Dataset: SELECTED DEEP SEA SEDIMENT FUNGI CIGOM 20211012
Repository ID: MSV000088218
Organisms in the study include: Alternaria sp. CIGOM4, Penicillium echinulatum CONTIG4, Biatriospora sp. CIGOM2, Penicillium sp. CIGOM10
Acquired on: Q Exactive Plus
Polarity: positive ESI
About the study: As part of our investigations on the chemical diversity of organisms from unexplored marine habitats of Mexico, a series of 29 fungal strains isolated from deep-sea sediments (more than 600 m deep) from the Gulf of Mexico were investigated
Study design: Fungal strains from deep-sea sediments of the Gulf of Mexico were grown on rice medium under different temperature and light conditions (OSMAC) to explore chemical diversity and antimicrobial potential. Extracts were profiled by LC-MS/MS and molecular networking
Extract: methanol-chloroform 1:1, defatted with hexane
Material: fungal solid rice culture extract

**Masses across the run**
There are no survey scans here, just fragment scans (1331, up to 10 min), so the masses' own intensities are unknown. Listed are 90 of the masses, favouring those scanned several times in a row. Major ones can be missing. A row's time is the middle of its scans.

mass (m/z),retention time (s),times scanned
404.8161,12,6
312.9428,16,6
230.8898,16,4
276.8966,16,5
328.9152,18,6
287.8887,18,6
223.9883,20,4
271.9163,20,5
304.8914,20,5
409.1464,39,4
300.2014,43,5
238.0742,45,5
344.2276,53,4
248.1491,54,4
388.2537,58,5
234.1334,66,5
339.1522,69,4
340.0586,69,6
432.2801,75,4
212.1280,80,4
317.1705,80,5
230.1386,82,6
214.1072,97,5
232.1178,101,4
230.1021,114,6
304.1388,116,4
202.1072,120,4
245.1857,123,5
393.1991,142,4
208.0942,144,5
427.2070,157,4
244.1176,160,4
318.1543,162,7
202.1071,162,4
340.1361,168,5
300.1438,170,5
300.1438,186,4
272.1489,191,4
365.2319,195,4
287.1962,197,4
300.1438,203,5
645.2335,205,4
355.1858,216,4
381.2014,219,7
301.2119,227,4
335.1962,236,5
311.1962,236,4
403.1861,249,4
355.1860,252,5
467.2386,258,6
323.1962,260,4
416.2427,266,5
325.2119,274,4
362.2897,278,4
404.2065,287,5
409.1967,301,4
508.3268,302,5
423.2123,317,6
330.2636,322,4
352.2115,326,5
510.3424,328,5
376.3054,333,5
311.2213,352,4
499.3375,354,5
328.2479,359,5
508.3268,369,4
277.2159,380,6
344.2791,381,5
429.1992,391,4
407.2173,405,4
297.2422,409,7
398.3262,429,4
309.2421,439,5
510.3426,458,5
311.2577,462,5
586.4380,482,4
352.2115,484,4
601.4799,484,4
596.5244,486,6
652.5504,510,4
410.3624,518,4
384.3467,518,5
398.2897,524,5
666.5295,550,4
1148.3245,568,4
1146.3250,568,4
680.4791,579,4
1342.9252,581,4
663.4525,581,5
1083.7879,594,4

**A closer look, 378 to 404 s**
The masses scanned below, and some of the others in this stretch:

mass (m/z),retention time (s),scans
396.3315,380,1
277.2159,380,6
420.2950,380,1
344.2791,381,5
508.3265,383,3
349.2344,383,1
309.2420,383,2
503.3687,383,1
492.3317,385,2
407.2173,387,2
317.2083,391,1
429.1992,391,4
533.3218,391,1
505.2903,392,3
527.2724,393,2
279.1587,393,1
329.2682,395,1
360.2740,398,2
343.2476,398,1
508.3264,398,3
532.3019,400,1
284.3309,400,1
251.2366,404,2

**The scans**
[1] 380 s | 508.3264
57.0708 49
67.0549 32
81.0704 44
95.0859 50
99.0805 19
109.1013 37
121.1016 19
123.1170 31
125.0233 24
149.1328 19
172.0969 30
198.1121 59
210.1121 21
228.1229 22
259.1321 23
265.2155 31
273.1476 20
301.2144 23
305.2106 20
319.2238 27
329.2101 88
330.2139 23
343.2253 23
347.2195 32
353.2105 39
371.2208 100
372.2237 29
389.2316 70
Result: Tentative composition C28H46NO7+.
Peaks: 228.1229 C11H18NO4+; 210.1121 C11H16NO3+; 198.1121 C10H16NO3+; 172.0969 C8H14NO3+; 149.1328 C11H17+; 125.0233 C6H5O3+; 123.1170 C9H15+; 121.1016 C9H13+; 109.1013 C8H13+; 99.0805 C6H11O+; 95.0859 C7H11+; 81.0704 C6H9+; 67.0549 C5H7+; 57.0708 C4H9+

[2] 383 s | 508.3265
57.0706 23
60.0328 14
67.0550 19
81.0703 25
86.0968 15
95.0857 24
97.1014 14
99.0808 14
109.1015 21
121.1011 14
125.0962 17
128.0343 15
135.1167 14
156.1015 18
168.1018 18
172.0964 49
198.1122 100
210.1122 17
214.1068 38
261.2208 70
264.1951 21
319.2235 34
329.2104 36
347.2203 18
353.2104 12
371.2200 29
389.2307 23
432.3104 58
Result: Tentative composition C28H46NO7+. A better scan would help confirm this.
Peaks: 432.3104 C26H42NO4+ (C2H4O3 lost); 210.1122 C11H16NO3+; 198.1122 C10H16NO3+; 172.0964 C8H14NO3+; 168.1018 C9H14NO2+; 156.1015 C8H14NO2+; 135.1167 C10H15+; 125.0962 C8H13O+; 121.1011 C9H13+; 109.1015 C8H13+; 99.0808 C6H11O+; 97.1014 C7H13+; 95.0857 C7H11+; 81.0703 C6H9+; 67.0550 C5H7+; 57.0706 C4H9+

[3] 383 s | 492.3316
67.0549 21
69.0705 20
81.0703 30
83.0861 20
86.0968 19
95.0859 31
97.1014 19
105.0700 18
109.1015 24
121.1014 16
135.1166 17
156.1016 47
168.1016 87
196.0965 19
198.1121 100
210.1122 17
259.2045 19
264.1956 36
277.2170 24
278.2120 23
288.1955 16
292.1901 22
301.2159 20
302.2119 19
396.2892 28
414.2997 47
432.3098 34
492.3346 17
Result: Composition C28H46NO6+; not identified further.
Peaks: 492.3346 C28H46NO6+ (precursor); 302.2119 C19H28NO2+; 301.2159 C20H29O2+; 288.1955 C18H26NO2+; 278.2120 C17H28NO2+; 277.2170 C18H29O2+; 264.1956 C16H26NO2+; 210.1122 C11H16NO3+; 198.1121 C10H16NO3+; 196.0965 C10H14NO3+; 168.1016 C9H14NO2+; 156.1016 C8H14NO2+; 135.1166 C10H15+; 121.1014 C9H13+; 109.1015 C8H13+; 105.0700 C8H9+; 97.1014 C7H13+; 95.0859 C7H11+; 86.0968 C5H12N+; 83.0861 C6H11+; 81.0703 C6H9+; 69.0705 C5H9+; 67.0549 C5H7+

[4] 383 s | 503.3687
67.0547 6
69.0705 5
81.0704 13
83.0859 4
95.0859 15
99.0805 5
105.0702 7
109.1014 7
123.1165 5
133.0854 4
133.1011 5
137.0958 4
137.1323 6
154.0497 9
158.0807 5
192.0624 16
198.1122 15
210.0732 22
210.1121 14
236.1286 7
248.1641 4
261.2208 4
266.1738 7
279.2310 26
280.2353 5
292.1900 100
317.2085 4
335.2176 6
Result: Low-mass fragments fit 109.1014 C8H13+, 105.0702 C8H9+, 95.0859 C7H11+, 81.0704 C6H9+, 67.0547 C5H7+. Formula: undetermined. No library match.

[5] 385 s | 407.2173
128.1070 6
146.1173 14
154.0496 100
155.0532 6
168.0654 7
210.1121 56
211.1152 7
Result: Low-mass fragments fit 168.0654 C8H10NO3+, 128.1070 C7H14NO+. Formula: undetermined. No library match.

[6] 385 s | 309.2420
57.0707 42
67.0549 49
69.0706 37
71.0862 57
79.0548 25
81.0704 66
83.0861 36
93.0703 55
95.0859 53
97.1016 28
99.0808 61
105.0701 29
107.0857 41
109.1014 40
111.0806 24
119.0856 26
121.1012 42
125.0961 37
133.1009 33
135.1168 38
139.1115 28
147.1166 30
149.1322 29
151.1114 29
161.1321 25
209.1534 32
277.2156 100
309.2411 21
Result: Composition C19H33O3+; not identified further.
Peaks: 309.2411 C19H33O3+ (precursor); 209.1534 C13H21O2+; 161.1321 C12H17+; 151.1114 C10H15O+; 149.1322 C11H17+; 147.1166 C11H15+; 139.1115 C9H15O+; 135.1168 C10H15+; 133.1009 C10H13+; 125.0961 C8H13O+; 121.1012 C9H13+; 119.0856 C9H11+; 111.0806 C7H11O+; 109.1014 C8H13+; 107.0857 C8H11+; 105.0701 C8H9+; 99.0808 C6H11O+; 97.1016 C7H13+; 95.0859 C7H11+; 93.0703 C7H9+; 83.0861 C6H11+; 81.0704 C6H9+; 79.0548 C6H7+; 71.0862 C5H11+; 69.0706 C5H9+; 67.0549 C5H7+; 57.0707 C4H9+

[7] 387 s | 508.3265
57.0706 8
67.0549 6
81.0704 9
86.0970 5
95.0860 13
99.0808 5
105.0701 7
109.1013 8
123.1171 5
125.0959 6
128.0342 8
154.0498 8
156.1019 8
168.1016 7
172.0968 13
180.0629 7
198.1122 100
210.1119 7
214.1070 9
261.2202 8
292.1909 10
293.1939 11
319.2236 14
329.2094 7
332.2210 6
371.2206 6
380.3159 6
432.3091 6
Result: Tentative composition C28H46NO7+.
Peaks: 380.3159 C23H42NO3+; 292.1909 C17H26NO3+; 214.1070 C10H16NO4+; 210.1119 C11H16NO3+; 198.1122 C10H16NO3+; 172.0968 C8H14NO3+; 168.1016 C9H14NO2+; 156.1019 C8H14NO2+; 154.0498 C7H8NO3+; 128.0342 C5H6NO3+; 125.0959 C8H13O+; 123.1171 C9H15+; 109.1013 C8H13+; 105.0701 C8H9+; 99.0808 C6H11O+; 95.0860 C7H11+; 86.0970 C5H12N+; 81.0704 C6H9+; 67.0549 C5H7+; 57.0706 C4H9+

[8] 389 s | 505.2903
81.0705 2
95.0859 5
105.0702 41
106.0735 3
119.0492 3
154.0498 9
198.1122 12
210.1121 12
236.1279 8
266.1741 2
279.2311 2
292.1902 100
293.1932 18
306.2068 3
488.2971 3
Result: Tentative composition C29H46O3PS+. The call may need more than this one scan. Some main peaks are unassigned, so the spectrum may be mixed.

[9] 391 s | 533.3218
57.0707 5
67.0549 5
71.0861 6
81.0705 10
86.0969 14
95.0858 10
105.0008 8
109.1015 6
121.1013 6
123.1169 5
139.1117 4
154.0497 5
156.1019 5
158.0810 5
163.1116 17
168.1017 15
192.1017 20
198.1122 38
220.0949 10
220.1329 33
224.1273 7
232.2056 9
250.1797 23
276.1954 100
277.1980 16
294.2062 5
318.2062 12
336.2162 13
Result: Low-mass fragments fit 156.1019 C8H14NO2+, 123.1169 C9H15+, 121.1013 C9H13+, 109.1015 C8H13+, 95.0858 C7H11+, 86.0969 C5H12N+, 81.0705 C6H9+, 71.0861 C5H11+. Formula: undetermined. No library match.

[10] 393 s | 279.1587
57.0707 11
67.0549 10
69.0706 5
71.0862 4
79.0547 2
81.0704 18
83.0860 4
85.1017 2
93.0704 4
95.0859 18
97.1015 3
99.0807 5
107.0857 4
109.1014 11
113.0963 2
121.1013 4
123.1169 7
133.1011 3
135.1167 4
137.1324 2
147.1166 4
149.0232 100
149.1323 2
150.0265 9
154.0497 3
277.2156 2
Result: Tentatively Dibutyl phthalate, CCCCOC(=O)c1ccccc1C(=O)OCCCC or a related isomer (C16H22O4, [M+H]+). Likely class: Benzene and substituted derivatives.
Peaks: 149.0232 C8H5O3+; 147.1166 C11H15+; 123.1169 C9H15+; 121.1013 C9H13+; 109.1014 C8H13+; 99.0807 C6H11O+; 95.0859 C7H11+; 93.0704 C7H9+; 81.0704 C6H9+; 71.0862 C5H11+; 69.0706 C5H9+; 67.0549 C5H7+; 57.0707 C4H9+

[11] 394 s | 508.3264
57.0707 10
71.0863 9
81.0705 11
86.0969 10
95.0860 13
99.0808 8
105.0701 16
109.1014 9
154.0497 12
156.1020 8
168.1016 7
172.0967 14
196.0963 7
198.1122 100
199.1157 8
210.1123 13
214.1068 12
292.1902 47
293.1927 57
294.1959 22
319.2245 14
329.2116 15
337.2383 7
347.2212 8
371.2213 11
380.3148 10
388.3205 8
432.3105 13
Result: Tentative composition C28H46NO7+.
Peaks: 432.3105 C26H42NO4+ (C2H4O3 lost); 337.2383 C20H33O4+; 329.2116 C21H29O3+; 210.1123 C11H16NO3+; 198.1122 C10H16NO3+; 196.0963 C10H14NO3+; 172.0967 C8H14NO3+; 168.1016 C9H14NO2+; 156.1020 C8H14NO2+; 154.0497 C7H8NO3+; 109.1014 C8H13+; 105.0701 C8H9+; 99.0808 C6H11O+; 95.0860 C7H11+; 86.0969 C5H12N+; 81.0705 C6H9+; 71.0863 C5H11+; 57.0707 C4H9+

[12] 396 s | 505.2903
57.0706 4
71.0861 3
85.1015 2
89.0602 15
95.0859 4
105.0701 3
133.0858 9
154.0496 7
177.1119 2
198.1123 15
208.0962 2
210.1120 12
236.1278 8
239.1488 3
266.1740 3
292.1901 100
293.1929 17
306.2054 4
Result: Low-mass fragments fit 133.0858 C6H13O3+, 89.0602 C4H9O2+. Commonly read as 89.0602 (polyethylene glycol unit), though other structures fit. Formula: undetermined. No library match.

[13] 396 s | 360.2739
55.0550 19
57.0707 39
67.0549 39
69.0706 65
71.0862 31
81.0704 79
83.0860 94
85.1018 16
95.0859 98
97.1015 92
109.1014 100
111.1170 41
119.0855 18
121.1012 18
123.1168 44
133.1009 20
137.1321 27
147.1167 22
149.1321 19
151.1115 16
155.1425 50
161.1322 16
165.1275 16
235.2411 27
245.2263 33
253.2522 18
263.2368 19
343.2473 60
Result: C19H38NO5+; most likely C19H34O5 as [M+NH4]+. No structure assigned.
Peaks: 263.2368 C18H31O+; 253.2522 C17H33O+; 245.2263 C18H29+; 165.1275 C11H17O+; 161.1322 C12H17+; 155.1425 C10H19O+; 151.1115 C10H15O+; 149.1321 C11H17+; 147.1167 C11H15+; 137.1321 C10H17+; 133.1009 C10H13+; 123.1168 C9H15+; 121.1012 C9H13+; 119.0855 C9H11+; 111.1170 C8H15+; 109.1014 C8H13+; 97.1015 C7H13+; 95.0859 C7H11+; 85.1018 C6H13+; 83.0860 C6H11+; 81.0704 C6H9+; 71.0862 C5H11+; 69.0706 C5H9+; 67.0549 C5H7+; 57.0707 C4H9+; 55.0550 C4H7+

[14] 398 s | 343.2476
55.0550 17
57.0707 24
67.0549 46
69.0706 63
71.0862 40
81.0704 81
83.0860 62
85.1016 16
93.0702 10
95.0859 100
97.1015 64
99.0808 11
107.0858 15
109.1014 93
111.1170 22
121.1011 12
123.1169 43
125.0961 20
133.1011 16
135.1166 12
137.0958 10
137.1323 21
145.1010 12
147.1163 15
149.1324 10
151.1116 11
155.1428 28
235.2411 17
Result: Appears at about the same time as scan 13, and the two masses fit one molecule, C19H34O5, as [M+NH4]+ there and [M+H]+ here. The ion is then C19H35O5+.
Peaks: 155.1428 C10H19O+; 151.1116 C10H15O+; 149.1324 C11H17+; 147.1163 C11H15+; 145.1010 C11H13+; 137.1323 C10H17+; 137.0958 C9H13O+; 135.1166 C10H15+; 133.1011 C10H13+; 125.0961 C8H13O+; 123.1169 C9H15+; 121.1011 C9H13+; 111.1170 C8H15+; 109.1014 C8H13+; 107.0858 C8H11+; 99.0808 C6H11O+; 97.1015 C7H13+; 95.0859 C7H11+; 93.0702 C7H9+; 85.1016 C6H13+; 83.0860 C6H11+; 81.0704 C6H9+; 71.0862 C5H11+; 69.0706 C5H9+; 67.0549 C5H7+; 57.0707 C4H9+; 55.0550 C4H7+

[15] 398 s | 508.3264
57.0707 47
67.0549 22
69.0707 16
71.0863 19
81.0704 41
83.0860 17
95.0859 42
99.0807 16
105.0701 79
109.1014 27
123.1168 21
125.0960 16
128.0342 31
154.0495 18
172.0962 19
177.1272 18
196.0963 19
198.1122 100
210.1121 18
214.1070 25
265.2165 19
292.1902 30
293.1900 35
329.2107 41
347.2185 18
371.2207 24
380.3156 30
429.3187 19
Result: Tentative composition C28H46NO7+.
Peaks: 380.3156 C23H42NO3+; 265.2165 C17H29O2+; 214.1070 C10H16NO4+; 210.1121 C11H16NO3+; 198.1122 C10H16NO3+; 196.0963 C10H14NO3+; 177.1272 C12H17O+; 172.0962 C8H14NO3+; 154.0495 C7H8NO3+; 128.0342 C5H6NO3+; 125.0960 C8H13O+; 123.1168 C9H15+; 109.1014 C8H13+; 105.0701 C8H9+; 99.0807 C6H11O+; 95.0859 C7H11+; 83.0860 C6H11+; 81.0704 C6H9+; 71.0863 C5H11+; 69.0707 C5H9+; 67.0549 C5H7+; 57.0707 C4H9+

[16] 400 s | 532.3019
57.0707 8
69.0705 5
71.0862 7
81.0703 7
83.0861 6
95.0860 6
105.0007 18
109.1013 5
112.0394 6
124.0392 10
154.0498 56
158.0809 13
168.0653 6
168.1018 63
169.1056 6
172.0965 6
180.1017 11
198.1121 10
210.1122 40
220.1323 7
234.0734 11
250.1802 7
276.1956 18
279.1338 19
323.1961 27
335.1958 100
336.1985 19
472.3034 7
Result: Low-mass fragments fit 154.0498 C7H8NO3+, 124.0392 C6H6NO2+, 112.0394 C5H6NO2+, 109.1013 C8H13+, 95.0860 C7H11+, 83.0861 C6H11+, 81.0703 C6H9+. Formula: undetermined. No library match.

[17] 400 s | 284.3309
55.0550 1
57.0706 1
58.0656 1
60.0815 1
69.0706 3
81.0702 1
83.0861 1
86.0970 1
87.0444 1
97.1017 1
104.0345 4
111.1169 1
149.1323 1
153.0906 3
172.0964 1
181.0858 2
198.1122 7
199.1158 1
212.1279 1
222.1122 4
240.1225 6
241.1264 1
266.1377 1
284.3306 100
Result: Tentative composition C19H42N+. The call may need more than this one scan.

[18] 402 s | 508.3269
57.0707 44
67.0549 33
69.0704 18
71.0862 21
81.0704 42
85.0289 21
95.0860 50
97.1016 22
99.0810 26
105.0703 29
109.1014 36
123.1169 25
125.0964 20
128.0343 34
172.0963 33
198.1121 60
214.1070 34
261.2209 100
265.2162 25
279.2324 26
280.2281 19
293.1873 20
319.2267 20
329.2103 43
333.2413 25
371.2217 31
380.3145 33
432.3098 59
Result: Low-mass fragments fit 128.0343 C5H6NO3+, 125.0964 C8H13O+, 123.1169 C9H15+, 109.1014 C8H13+, 105.0703 C8H9+, 99.0810 C6H11O+, 97.1016 C7H13+, 95.0860 C7H11+, 85.0289 C4H5O2+, 81.0704 C6H9+, 69.0704 C5H9+. Formula: undetermined. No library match.

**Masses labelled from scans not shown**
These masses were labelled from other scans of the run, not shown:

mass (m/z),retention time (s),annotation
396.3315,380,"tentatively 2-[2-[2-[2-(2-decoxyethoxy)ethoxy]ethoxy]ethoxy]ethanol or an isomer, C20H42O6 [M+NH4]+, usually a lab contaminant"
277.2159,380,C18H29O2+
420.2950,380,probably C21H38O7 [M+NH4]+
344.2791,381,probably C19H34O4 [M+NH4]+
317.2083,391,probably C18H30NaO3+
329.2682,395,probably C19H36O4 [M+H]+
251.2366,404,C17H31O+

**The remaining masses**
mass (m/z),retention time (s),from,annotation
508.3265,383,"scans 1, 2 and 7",tentatively C28H46NO7+
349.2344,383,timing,probably [M+Na]+ of the molecule that gives 344.2791 (C19H34O4)
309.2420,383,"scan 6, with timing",probably [M+H-H2O]+ of the molecule that gives 344.2791 (C19H34O4)
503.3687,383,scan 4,unassigned
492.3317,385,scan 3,C28H46NO6+
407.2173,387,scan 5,unassigned
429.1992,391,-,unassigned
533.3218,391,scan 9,unassigned
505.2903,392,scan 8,tentatively C29H46O3PS+ (the spectrum may be mixed)
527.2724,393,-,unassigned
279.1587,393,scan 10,"tentatively Dibutyl phthalate or an isomer, C16H22O4 [M+H]+, usually a lab contaminant"
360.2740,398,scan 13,probably C19H34O5 [M+NH4]+
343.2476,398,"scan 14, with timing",probably [M+H]+ of the molecule that gives 360.2740 (C19H34O5)
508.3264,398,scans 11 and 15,tentatively C28H46NO7+
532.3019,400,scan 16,unassigned
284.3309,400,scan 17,tentatively C19H42N+

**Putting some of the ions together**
- At 381 s, 3 masses probably come from one molecule, C19H34O4: 344.2791 [M+NH4]+, 349.2344 [M+Na]+ and 309.2420 [M+H-H2O]+.
- At 398 s, 2 masses probably come from one molecule, C19H34O5: 360.2740 [M+NH4]+ and 343.2476 [M+H]+.